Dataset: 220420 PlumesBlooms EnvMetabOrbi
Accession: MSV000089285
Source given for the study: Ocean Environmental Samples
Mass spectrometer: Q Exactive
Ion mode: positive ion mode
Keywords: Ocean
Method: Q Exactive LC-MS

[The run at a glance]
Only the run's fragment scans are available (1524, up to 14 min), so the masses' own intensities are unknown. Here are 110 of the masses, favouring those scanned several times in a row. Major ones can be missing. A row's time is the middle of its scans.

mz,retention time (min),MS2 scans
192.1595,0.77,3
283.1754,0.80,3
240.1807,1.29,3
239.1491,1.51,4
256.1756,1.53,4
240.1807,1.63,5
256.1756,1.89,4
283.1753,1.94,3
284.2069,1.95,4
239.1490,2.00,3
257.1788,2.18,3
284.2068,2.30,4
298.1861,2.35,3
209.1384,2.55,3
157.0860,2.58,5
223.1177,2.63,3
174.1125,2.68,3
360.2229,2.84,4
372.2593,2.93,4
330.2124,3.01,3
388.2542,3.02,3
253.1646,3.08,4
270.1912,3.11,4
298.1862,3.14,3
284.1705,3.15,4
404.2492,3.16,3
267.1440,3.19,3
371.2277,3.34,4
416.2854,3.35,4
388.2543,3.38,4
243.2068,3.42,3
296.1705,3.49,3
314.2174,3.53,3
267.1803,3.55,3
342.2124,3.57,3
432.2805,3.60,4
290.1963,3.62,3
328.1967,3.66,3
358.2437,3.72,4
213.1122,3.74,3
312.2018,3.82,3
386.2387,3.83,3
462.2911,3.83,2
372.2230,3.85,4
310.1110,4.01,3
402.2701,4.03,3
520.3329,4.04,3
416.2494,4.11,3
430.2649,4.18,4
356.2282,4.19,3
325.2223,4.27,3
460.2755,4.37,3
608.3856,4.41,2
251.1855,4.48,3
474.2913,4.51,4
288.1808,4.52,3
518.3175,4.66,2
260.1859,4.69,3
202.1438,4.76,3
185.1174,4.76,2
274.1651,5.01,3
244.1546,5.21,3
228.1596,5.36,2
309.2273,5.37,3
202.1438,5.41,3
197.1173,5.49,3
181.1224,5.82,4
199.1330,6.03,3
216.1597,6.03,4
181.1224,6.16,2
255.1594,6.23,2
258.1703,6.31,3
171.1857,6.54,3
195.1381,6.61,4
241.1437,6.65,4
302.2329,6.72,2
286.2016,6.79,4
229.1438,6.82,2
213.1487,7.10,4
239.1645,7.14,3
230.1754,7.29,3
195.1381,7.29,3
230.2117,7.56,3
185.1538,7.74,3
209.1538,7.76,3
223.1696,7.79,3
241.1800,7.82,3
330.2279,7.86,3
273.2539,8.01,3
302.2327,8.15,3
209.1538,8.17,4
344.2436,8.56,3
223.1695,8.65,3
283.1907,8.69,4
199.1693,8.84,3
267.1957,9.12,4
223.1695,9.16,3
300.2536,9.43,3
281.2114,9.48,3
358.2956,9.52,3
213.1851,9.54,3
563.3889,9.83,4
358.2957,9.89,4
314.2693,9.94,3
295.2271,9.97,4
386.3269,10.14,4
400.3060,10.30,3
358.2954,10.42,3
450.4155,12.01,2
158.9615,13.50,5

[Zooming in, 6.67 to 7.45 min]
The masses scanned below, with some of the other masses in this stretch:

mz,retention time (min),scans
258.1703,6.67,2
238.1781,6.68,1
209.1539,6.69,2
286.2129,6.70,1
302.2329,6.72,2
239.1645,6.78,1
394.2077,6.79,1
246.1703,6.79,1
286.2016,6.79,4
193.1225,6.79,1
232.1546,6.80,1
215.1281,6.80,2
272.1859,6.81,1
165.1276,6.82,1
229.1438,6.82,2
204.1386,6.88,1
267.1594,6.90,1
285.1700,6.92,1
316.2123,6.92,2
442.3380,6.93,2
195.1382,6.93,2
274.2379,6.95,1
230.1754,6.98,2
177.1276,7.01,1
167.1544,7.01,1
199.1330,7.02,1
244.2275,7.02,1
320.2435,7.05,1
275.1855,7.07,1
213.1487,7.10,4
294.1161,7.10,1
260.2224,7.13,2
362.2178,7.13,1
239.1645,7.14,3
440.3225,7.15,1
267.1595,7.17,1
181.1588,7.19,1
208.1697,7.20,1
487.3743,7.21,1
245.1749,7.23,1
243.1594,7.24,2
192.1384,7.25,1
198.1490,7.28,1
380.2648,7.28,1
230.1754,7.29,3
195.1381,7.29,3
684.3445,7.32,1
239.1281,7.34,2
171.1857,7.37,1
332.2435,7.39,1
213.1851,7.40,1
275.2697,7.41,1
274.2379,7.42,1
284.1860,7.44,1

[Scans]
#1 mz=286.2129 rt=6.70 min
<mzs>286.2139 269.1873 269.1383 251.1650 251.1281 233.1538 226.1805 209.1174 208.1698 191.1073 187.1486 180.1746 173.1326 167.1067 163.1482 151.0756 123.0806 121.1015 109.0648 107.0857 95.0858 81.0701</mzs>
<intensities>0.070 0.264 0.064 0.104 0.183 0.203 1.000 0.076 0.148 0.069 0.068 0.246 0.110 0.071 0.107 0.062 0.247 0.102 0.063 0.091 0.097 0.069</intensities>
Likely formula C14H27N3O3 ([M+H]+, ion C14H28N3O3+). Confidence 0.84.
Peak assignments: 81.0701 = C6H9+; 95.0858 = C7H11+; 107.0857 = C8H11+; 109.0648 = C7H9O+; 151.0756 = C9H11O2+; 163.1482 = C12H19+; 167.1067 = C10H15O2+; 173.1326 = C13H17+; 180.1746 = C12H22N+; 208.1698 = C13H22NO+; 226.1805 = C13H24NO2+; 286.2139 = C14H28N3O3+ precursor

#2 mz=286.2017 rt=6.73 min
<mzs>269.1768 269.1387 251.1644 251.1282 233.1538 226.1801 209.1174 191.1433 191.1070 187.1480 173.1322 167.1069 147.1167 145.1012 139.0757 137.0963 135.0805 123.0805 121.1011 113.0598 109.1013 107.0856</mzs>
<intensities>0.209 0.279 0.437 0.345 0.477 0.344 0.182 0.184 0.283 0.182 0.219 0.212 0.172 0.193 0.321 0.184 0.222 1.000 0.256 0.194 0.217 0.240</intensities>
Composition C15H28NO4+; not identified further. Confidence 0.99.
Peak assignments: 107.0856 = C8H11+; 109.1013 = C8H13+; 113.0598 = C6H9O2+; 135.0805 = C9H11O+; 137.0963 = C9H13O+; 139.0757 = C8H11O2+; 145.1012 = C11H13+; 147.1167 = C11H15+; 167.1069 = C10H15O2+; 173.1322 = C13H17+; 187.1480 = C14H19+; 191.1070 = C12H15O2+; 191.1433 = C13H19O+; 209.1174 = C12H17O3+; 226.1801 = C13H24NO2+; 233.1538 = C15H21O2+; 251.1644 = C15H23O3+

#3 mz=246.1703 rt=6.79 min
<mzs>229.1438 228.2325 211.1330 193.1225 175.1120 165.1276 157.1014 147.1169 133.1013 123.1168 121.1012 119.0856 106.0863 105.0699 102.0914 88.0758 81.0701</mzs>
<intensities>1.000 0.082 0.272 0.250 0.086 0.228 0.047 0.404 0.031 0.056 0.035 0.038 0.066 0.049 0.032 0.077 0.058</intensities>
Probably FA 12:2;O2, C12H20O4, as [M+NH4]+. Confidence 0.71.
Peak assignments: 81.0701 = C6H9+; 105.0699 = C8H9+; 123.1168 = C9H15+; 147.1169 = C11H15+; 157.1014 = C12H13+; 165.1276 = C11H17O+; 175.1120 = C12H15O+; 193.1225 = C12H17O2+; 211.1330 = C12H19O3+; 229.1438 = C12H21O4+

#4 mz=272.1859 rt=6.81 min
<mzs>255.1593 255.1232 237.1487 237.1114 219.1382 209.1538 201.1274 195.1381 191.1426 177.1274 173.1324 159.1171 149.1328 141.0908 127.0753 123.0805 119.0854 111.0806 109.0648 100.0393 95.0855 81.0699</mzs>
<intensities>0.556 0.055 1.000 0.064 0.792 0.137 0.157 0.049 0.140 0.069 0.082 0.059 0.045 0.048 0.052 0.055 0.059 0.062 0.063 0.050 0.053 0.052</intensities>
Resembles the [M+NH4]+ spectrum of Isolactarorufin (CC1(C)CC2C(C1)C(C)(O)C13CC1(COC3=O)C2O, m/z 284.1856); the precursor differs by -C. Formula C14H22O4, [M+NH4]+. The scaffold is a hypothesis.
Peak assignments: 81.0699 = C6H9+; 95.0855 = C7H11+; 109.0648 = C7H9O+; 119.0854 = C9H11+; 149.1328 = C11H17+; 159.1171 = C12H15+; 173.1324 = C13H17+; 177.1274 = C12H17O+; 191.1426 = C13H19O+; 201.1274 = C14H17O+; 209.1538 = C13H21O2+; 219.1382 = C14H19O2+; 237.1487 = C14H21O3+; 255.1593 = C14H23O4+

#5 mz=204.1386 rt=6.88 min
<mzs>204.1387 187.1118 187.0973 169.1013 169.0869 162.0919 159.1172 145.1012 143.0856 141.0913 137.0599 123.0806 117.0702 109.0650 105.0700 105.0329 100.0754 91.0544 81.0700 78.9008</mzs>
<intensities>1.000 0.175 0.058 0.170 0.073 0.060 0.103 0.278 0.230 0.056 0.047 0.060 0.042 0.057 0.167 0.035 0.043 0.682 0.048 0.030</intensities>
Composition C13H18NO+; not identified further. Confidence 1.00.
Peak assignments: 81.0700 = C6H9+; 91.0544 = C7H7+; 100.0754 = C5H10NO+; 105.0329 = C7H5O+; 105.0700 = C8H9+; 109.0650 = C7H9O+; 117.0702 = C9H9+; 143.0856 = C11H11+; 145.1012 = C11H13+; 159.1172 = C12H15+; 162.0919 = C10H12NO+; 169.1013 = C13H13+; 187.1118 = C13H15O+; 204.1387 = C13H18NO+ precursor

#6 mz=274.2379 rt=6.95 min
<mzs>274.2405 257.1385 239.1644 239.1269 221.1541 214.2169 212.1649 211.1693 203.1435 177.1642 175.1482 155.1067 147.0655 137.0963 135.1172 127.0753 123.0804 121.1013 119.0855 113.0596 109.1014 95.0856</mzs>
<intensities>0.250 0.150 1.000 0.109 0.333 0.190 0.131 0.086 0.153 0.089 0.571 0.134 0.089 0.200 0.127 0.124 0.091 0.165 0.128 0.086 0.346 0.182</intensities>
Losses from the precursor: C2H4O2 to 214.2169.

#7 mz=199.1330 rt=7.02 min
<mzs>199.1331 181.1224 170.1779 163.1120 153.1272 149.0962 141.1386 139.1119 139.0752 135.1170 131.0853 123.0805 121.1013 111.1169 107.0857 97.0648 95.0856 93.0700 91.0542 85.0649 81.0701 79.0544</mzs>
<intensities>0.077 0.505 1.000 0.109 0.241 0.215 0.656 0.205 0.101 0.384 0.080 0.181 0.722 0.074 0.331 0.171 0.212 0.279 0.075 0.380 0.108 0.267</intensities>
Likely formula C11H18O3 ([M+H]+, ion C11H19O3+). Confidence 0.91.
Peak assignments: 79.0544 = C6H7+; 81.0701 = C6H9+; 85.0649 = C5H9O+; 91.0542 = C7H7+; 93.0700 = C7H9+; 95.0856 = C7H11+; 97.0648 = C6H9O+; 107.0857 = C8H11+; 111.1169 = C8H15+; 131.0853 = C10H11+; 135.1170 = C10H15+; 139.0752 = C8H11O2+; 139.1119 = C9H15O+; 149.0962 = C10H13O+; 153.1272 = C10H17O+; 163.1120 = C11H15O+; 181.1224 = C11H17O2+; 199.1331 = C11H19O3+ precursor

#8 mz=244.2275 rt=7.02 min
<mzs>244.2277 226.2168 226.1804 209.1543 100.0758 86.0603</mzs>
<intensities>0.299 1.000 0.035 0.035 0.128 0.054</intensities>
Likely formula C14H29NO2 ([M+H]+, ion C14H30NO2+). Confidence 0.83.
Peak assignments: 86.0603 = C4H8NO+; 100.0758 = C5H10NO+; 226.2168 = C14H28NO+; 244.2277 = C14H30NO2+ precursor

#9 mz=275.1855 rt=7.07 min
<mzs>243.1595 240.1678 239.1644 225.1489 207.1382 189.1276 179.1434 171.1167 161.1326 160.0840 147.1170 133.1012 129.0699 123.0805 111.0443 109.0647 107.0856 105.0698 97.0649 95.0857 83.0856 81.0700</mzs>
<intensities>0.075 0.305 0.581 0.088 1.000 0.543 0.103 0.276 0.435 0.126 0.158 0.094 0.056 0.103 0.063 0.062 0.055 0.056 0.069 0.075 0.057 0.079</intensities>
Likely formula C14H26O5 ([M+H]+, ion C14H27O5+). Confidence 0.99.
Peak assignments: 81.0700 = C6H9+; 83.0856 = C6H11+; 95.0857 = C7H11+; 97.0649 = C6H9O+; 105.0698 = C8H9+; 107.0856 = C8H11+; 109.0647 = C7H9O+; 111.0443 = C6H7O2+; 129.0699 = C10H9+; 133.1012 = C10H13+; 147.1170 = C11H15+; 161.1326 = C12H17+; 171.1167 = C13H15+; 179.1434 = C12H19O+; 189.1276 = C13H17O+; 207.1382 = C13H19O2+; 225.1489 = C13H21O3+; 239.1644 = C14H23O3+; 243.1595 = C13H23O4+

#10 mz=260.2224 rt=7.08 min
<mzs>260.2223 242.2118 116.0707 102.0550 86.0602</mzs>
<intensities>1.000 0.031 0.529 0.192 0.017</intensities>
Likely formula C14H29NO3 ([M+H]+, ion C14H30NO3+). Confidence 0.90.
Peak assignments: 102.0550 = C4H8NO2+; 116.0707 = C5H10NO2+; 242.2118 = C14H28NO2+; 260.2223 = C14H30NO3+ precursor

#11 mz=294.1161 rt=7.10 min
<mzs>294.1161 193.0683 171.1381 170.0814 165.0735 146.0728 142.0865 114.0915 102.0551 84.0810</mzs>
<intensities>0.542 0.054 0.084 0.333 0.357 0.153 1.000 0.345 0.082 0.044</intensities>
Likely formula C15H19NO3S ([M+H]+, ion C15H20NO3S+). Confidence 0.95.
Peak assignments: 84.0810 = C5H10N+; 102.0551 = C4H8NO2+; 114.0915 = C6H12NO+; 142.0865 = C7H12NO2+; 146.0728 = C10H10O+•; 165.0735 = C10H13S+; 170.0814 = C8H12NO3+; 193.0683 = C11H13OS+; 294.1161 = C15H20NO3S+ precursor

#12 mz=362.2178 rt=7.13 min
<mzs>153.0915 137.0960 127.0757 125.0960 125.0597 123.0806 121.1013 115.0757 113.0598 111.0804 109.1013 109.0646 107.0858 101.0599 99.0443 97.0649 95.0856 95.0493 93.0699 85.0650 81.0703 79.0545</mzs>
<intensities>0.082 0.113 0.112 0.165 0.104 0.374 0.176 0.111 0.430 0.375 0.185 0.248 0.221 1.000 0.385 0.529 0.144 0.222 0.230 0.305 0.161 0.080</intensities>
Likely formula C17H28O7 ([M+NH4]+, ion C17H32NO7+). Confidence 0.83.
Peak assignments: 79.0545 = C6H7+; 81.0703 = C6H9+; 85.0650 = C5H9O+; 93.0699 = C7H9+; 95.0493 = C6H7O+; 95.0856 = C7H11+; 97.0649 = C6H9O+; 99.0443 = C5H7O2+; 101.0599 = C5H9O2+; 107.0858 = C8H11+; 109.0646 = C7H9O+; 109.1013 = C8H13+; 111.0804 = C7H11O+; 113.0598 = C6H9O2+; 115.0757 = C6H11O2+; 125.0597 = C7H9O2+; 125.0960 = C8H13O+; 127.0757 = C7H11O2+; 137.0960 = C9H13O+; 153.0915 = C9H13O2+

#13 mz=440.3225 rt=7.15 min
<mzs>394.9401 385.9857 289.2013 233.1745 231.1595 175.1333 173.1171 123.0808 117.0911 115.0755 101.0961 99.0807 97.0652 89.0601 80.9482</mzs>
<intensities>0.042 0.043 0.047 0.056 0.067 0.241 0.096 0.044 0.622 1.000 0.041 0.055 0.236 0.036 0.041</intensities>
Likely formula C21H42O8 ([M+NH4]+, ion C21H46NO8+). Confidence 0.97. Likely class: Organooxygen compounds.
Candidates for C21H42O8 [M+NH4]+, with the chance of each: CC(O)COC(C)COC(C)COC(C)COC(C)COC(C)COCC1CO1 (in silico) (13%); other (87%)
Peak assignments: 97.0652 = C6H9O+; 99.0807 = C6H11O+; 101.0961 = C6H13O+; 115.0755 = C6H11O2+; 117.0911 = C6H13O2+; 173.1171 = C9H17O3+; 175.1333 = C9H19O3+; 231.1595 = C12H23O4+; 233.1745 = C12H25O4+

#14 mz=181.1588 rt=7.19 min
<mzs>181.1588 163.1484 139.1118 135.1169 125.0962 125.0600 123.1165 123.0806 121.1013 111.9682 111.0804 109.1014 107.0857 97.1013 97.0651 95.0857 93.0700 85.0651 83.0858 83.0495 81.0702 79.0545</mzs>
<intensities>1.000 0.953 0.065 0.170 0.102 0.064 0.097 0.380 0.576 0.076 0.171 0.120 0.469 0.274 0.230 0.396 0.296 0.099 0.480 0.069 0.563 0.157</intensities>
Composition C12H21O+; not identified further. Confidence 1.00.
Peak assignments: 79.0545 = C6H7+; 81.0702 = C6H9+; 83.0495 = C5H7O+; 83.0858 = C6H11+; 85.0651 = C5H9O+; 93.0700 = C7H9+; 95.0857 = C7H11+; 97.0651 = C6H9O+; 97.1013 = C7H13+; 107.0857 = C8H11+; 109.1014 = C8H13+; 111.0804 = C7H11O+; 123.1165 = C9H15+; 125.0962 = C8H13O+; 135.1169 = C10H15+; 139.1118 = C9H15O+; 163.1484 = C12H19+; 181.1588 = C12H21O+ precursor

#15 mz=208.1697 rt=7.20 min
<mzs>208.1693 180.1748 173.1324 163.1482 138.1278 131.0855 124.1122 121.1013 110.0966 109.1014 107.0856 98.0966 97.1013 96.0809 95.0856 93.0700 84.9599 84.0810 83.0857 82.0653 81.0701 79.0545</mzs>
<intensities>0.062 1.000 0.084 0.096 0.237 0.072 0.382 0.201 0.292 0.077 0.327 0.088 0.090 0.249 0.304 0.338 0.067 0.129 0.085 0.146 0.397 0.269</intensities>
Composition C13H22NO+; not identified further. Confidence 0.99.
Candidates for C13H23NO2 [M+H-H2O]+, with the chance of each: 12-cyanododecanoic acid, N#CCCCCCCCCCCCC(=O)O (16%); other (84%)
Peak assignments: 79.0545 = C6H7+; 81.0701 = C6H9+; 82.0653 = C5H8N+; 83.0857 = C6H11+; 84.0810 = C5H10N+; 93.0700 = C7H9+; 95.0856 = C7H11+; 96.0809 = C6H10N+; 97.1013 = C7H13+; 98.0966 = C6H12N+; 107.0856 = C8H11+; 109.1014 = C8H13+; 110.0966 = C7H12N+; 124.1122 = C8H14N+; 131.0855 = C10H11+; 138.1278 = C9H16N+; 163.1482 = C12H19+; 173.1324 = C13H17+; 180.1748 = C12H22N+; 208.1693 = C13H22NO+ precursor

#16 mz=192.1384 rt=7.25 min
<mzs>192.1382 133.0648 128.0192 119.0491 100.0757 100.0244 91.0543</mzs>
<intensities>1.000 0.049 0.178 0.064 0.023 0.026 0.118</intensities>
Composition C12H18NO+; not identified further. Confidence 1.00.
Peak assignments: 91.0543 = C7H7+; 100.0757 = C5H10NO+; 119.0491 = C8H7O+; 133.0648 = C9H9O+; 192.1382 = C12H18NO+ precursor

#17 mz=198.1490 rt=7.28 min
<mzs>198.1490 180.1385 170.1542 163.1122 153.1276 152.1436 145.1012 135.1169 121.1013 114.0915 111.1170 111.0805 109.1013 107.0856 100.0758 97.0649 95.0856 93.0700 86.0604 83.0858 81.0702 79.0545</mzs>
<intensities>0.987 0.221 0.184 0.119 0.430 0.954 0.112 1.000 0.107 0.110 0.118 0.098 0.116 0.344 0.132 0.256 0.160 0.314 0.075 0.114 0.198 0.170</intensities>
Composition C11H20NO2+; not identified further. Confidence 1.00.
Peak assignments: 79.0545 = C6H7+; 81.0702 = C6H9+; 83.0858 = C6H11+; 86.0604 = C4H8NO+; 93.0700 = C7H9+; 95.0856 = C7H11+; 97.0649 = C6H9O+; 100.0758 = C5H10NO+; 107.0856 = C8H11+; 109.1013 = C8H13+; 111.0805 = C7H11O+; 111.1170 = C8H15+; 114.0915 = C6H12NO+; 135.1169 = C10H15+; 145.1012 = C11H13+; 152.1436 = C10H18N+; 153.1276 = C10H17O+; 163.1122 = C11H15O+; 170.1542 = C10H20NO+; 180.1385 = C11H18NO+; 198.1490 = C11H20NO2+ precursor

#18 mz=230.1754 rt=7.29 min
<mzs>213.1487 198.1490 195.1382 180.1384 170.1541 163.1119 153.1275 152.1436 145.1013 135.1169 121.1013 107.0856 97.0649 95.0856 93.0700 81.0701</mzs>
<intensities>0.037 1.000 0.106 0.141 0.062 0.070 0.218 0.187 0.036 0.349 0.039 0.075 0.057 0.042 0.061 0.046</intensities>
Composition C12H24NO3+; not identified further. Confidence 1.00.
Peak assignments: 81.0701 = C6H9+; 93.0700 = C7H9+; 95.0856 = C7H11+; 97.0649 = C6H9O+; 107.0856 = C8H11+; 135.1169 = C10H15+; 152.1436 = C10H18N+; 153.1275 = C10H17O+; 163.1119 = C11H15O+; 170.1541 = C10H20NO+; 180.1384 = C11H18NO+; 195.1382 = C12H19O2+; 198.1490 = C11H20NO2+

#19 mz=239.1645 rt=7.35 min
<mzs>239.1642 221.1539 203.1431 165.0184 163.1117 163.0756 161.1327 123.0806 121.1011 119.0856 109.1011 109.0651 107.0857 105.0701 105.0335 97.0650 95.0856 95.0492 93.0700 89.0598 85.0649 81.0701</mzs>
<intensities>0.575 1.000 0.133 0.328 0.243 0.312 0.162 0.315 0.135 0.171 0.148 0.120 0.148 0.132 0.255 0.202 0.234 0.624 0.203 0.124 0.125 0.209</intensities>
This mass peaks at the same time as that of scan 9, and the two masses fit one molecule, C14H26O5, as [M+H]+ there and [M+H-2H2O]+ here. That would make the ion C14H23O3+.
Peak assignments: 81.0701 = C6H9+; 85.0649 = C5H9O+; 93.0700 = C7H9+; 95.0492 = C6H7O+; 95.0856 = C7H11+; 97.0650 = C6H9O+; 105.0335 = C7H5O+; 105.0701 = C8H9+; 107.0857 = C8H11+; 109.0651 = C7H9O+; 109.1011 = C8H13+; 119.0856 = C9H11+; 161.1327 = C12H17+; 163.1117 = C11H15O+; 203.1431 = C14H19O+; 221.1539 = C14H21O2+; 239.1642 = C14H23O3+ precursor

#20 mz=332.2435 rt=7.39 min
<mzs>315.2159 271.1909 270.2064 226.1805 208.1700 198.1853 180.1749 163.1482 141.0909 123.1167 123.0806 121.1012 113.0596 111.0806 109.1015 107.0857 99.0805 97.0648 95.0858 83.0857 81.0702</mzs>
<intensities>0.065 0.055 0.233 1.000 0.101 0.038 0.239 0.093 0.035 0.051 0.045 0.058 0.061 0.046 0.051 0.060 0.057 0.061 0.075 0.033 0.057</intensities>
Composition C17H34NO5+; not identified further. Confidence 1.00.
Peak assignments: 81.0702 = C6H9+; 95.0858 = C7H11+; 97.0648 = C6H9O+; 99.0805 = C6H11O+; 107.0857 = C8H11+; 109.1015 = C8H13+; 111.0806 = C7H11O+; 113.0596 = C6H9O2+; 123.1167 = C9H15+; 163.1482 = C12H19+; 180.1749 = C12H22N+; 226.1805 = C13H24NO2+; 270.2064 = C15H28NO3+; 271.1909 = C15H27O4+

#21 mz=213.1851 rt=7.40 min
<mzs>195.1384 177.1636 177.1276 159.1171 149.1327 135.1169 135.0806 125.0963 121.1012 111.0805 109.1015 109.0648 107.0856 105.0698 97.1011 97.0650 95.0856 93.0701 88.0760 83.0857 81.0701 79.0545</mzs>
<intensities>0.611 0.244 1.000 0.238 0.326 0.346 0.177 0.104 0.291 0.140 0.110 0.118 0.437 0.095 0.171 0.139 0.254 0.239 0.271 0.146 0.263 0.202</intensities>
Likely formula C13H24O2 ([M+H]+, ion C13H25O2+). Confidence 0.93.
Peak assignments: 79.0545 = C6H7+; 81.0701 = C6H9+; 83.0857 = C6H11+; 93.0701 = C7H9+; 95.0856 = C7H11+; 97.0650 = C6H9O+; 97.1011 = C7H13+; 105.0698 = C8H9+; 107.0856 = C8H11+; 109.0648 = C7H9O+; 109.1015 = C8H13+; 111.0805 = C7H11O+; 125.0963 = C8H13O+; 135.1169 = C10H15+; 149.1327 = C11H17+; 177.1636 = C13H21+

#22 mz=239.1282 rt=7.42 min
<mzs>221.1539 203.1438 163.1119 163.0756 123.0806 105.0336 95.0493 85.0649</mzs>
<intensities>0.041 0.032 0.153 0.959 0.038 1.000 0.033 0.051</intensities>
Likely formula C13H18O4 ([M+H]+, ion C13H19O4+). Confidence 0.97. Likely class: Benzene and substituted derivatives.
Peak assignments: 85.0649 = C5H9O+; 105.0336 = C7H5O+; 163.0756 = C10H11O2+; 163.1119 = C11H15O+

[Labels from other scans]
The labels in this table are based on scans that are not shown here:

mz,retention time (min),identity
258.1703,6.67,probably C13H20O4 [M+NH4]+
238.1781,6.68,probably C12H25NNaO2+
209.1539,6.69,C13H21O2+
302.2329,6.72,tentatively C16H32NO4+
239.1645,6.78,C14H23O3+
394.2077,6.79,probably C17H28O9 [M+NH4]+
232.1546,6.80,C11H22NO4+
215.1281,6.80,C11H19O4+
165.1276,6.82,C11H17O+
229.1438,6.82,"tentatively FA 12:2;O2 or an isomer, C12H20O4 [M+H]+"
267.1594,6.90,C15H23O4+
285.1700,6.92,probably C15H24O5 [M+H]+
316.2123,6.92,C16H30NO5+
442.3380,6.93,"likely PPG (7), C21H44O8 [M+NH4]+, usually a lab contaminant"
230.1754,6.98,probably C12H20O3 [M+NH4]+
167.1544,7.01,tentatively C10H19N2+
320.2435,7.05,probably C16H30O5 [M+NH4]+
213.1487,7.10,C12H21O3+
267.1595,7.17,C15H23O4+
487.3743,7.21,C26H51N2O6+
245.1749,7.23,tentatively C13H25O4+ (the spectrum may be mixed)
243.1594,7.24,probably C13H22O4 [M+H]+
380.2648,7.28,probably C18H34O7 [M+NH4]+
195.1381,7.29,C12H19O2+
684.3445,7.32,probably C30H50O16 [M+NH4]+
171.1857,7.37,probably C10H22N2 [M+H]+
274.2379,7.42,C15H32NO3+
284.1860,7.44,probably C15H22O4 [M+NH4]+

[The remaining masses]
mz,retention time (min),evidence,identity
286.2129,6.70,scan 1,probably C14H27N3O3 [M+H]+
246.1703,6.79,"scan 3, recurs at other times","likely FA 12:2;O2, C12H20O4 [M+NH4]+ (perhaps background, or a peak's tail)"
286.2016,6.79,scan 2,C15H28NO4+
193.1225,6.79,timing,probably [M+H-2H2O]+ of the molecule that gives 229.1438 (tentatively FA 12:2;O2 or an isomer)
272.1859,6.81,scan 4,probably C14H22O4 [M+NH4]+
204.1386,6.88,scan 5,C13H18NO+
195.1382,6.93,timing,probably [M+H-H2O]+ of the molecule that gives 230.1754 (C12H20O3)
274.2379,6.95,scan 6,unlabelled
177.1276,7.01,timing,probably [M+H-2H2O]+ of the molecule that gives 230.1754 (C12H20O3)
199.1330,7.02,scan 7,probably C11H18O3 [M+H]+
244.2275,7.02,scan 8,probably C14H29NO2 [M+H]+
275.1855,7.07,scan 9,probably C14H26O5 [M+H]+
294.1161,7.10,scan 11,probably C15H19NO3S [M+H]+
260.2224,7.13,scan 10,probably C14H29NO3 [M+H]+
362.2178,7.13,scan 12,probably C17H28O7 [M+NH4]+
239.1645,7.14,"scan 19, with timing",probably [M+H-2H2O]+ of the molecule that gives 275.1855 (C14H26O5)
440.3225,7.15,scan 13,probably C21H42O8 [M+NH4]+
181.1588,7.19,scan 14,C12H21O+
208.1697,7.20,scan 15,C13H22NO+
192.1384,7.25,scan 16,C12H18NO+
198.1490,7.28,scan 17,C11H20NO2+
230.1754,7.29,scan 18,C12H24NO3+
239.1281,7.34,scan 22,probably C13H18O4 [M+H]+
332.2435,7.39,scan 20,C17H34NO5+
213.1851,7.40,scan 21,probably C13H24O2 [M+H]+
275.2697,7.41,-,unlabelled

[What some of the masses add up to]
- At 6.82 min, 2 masses probably come from one molecule, tentatively FA 12:2;O2 or an isomer (C12H20O4): 229.1438 [M+H]+ and 193.1225 [M+H-2H2O]+.
- At 6.98 min, 3 masses probably come from one molecule, C12H20O3: 230.1754 [M+NH4]+, 195.1382 [M+H-H2O]+ and 177.1276 [M+H-2H2O]+.
- At 7.07 min, 2 masses probably come from one molecule, C14H26O5: 275.1855 [M+H]+ and 239.1645 [M+H-2H2O]+.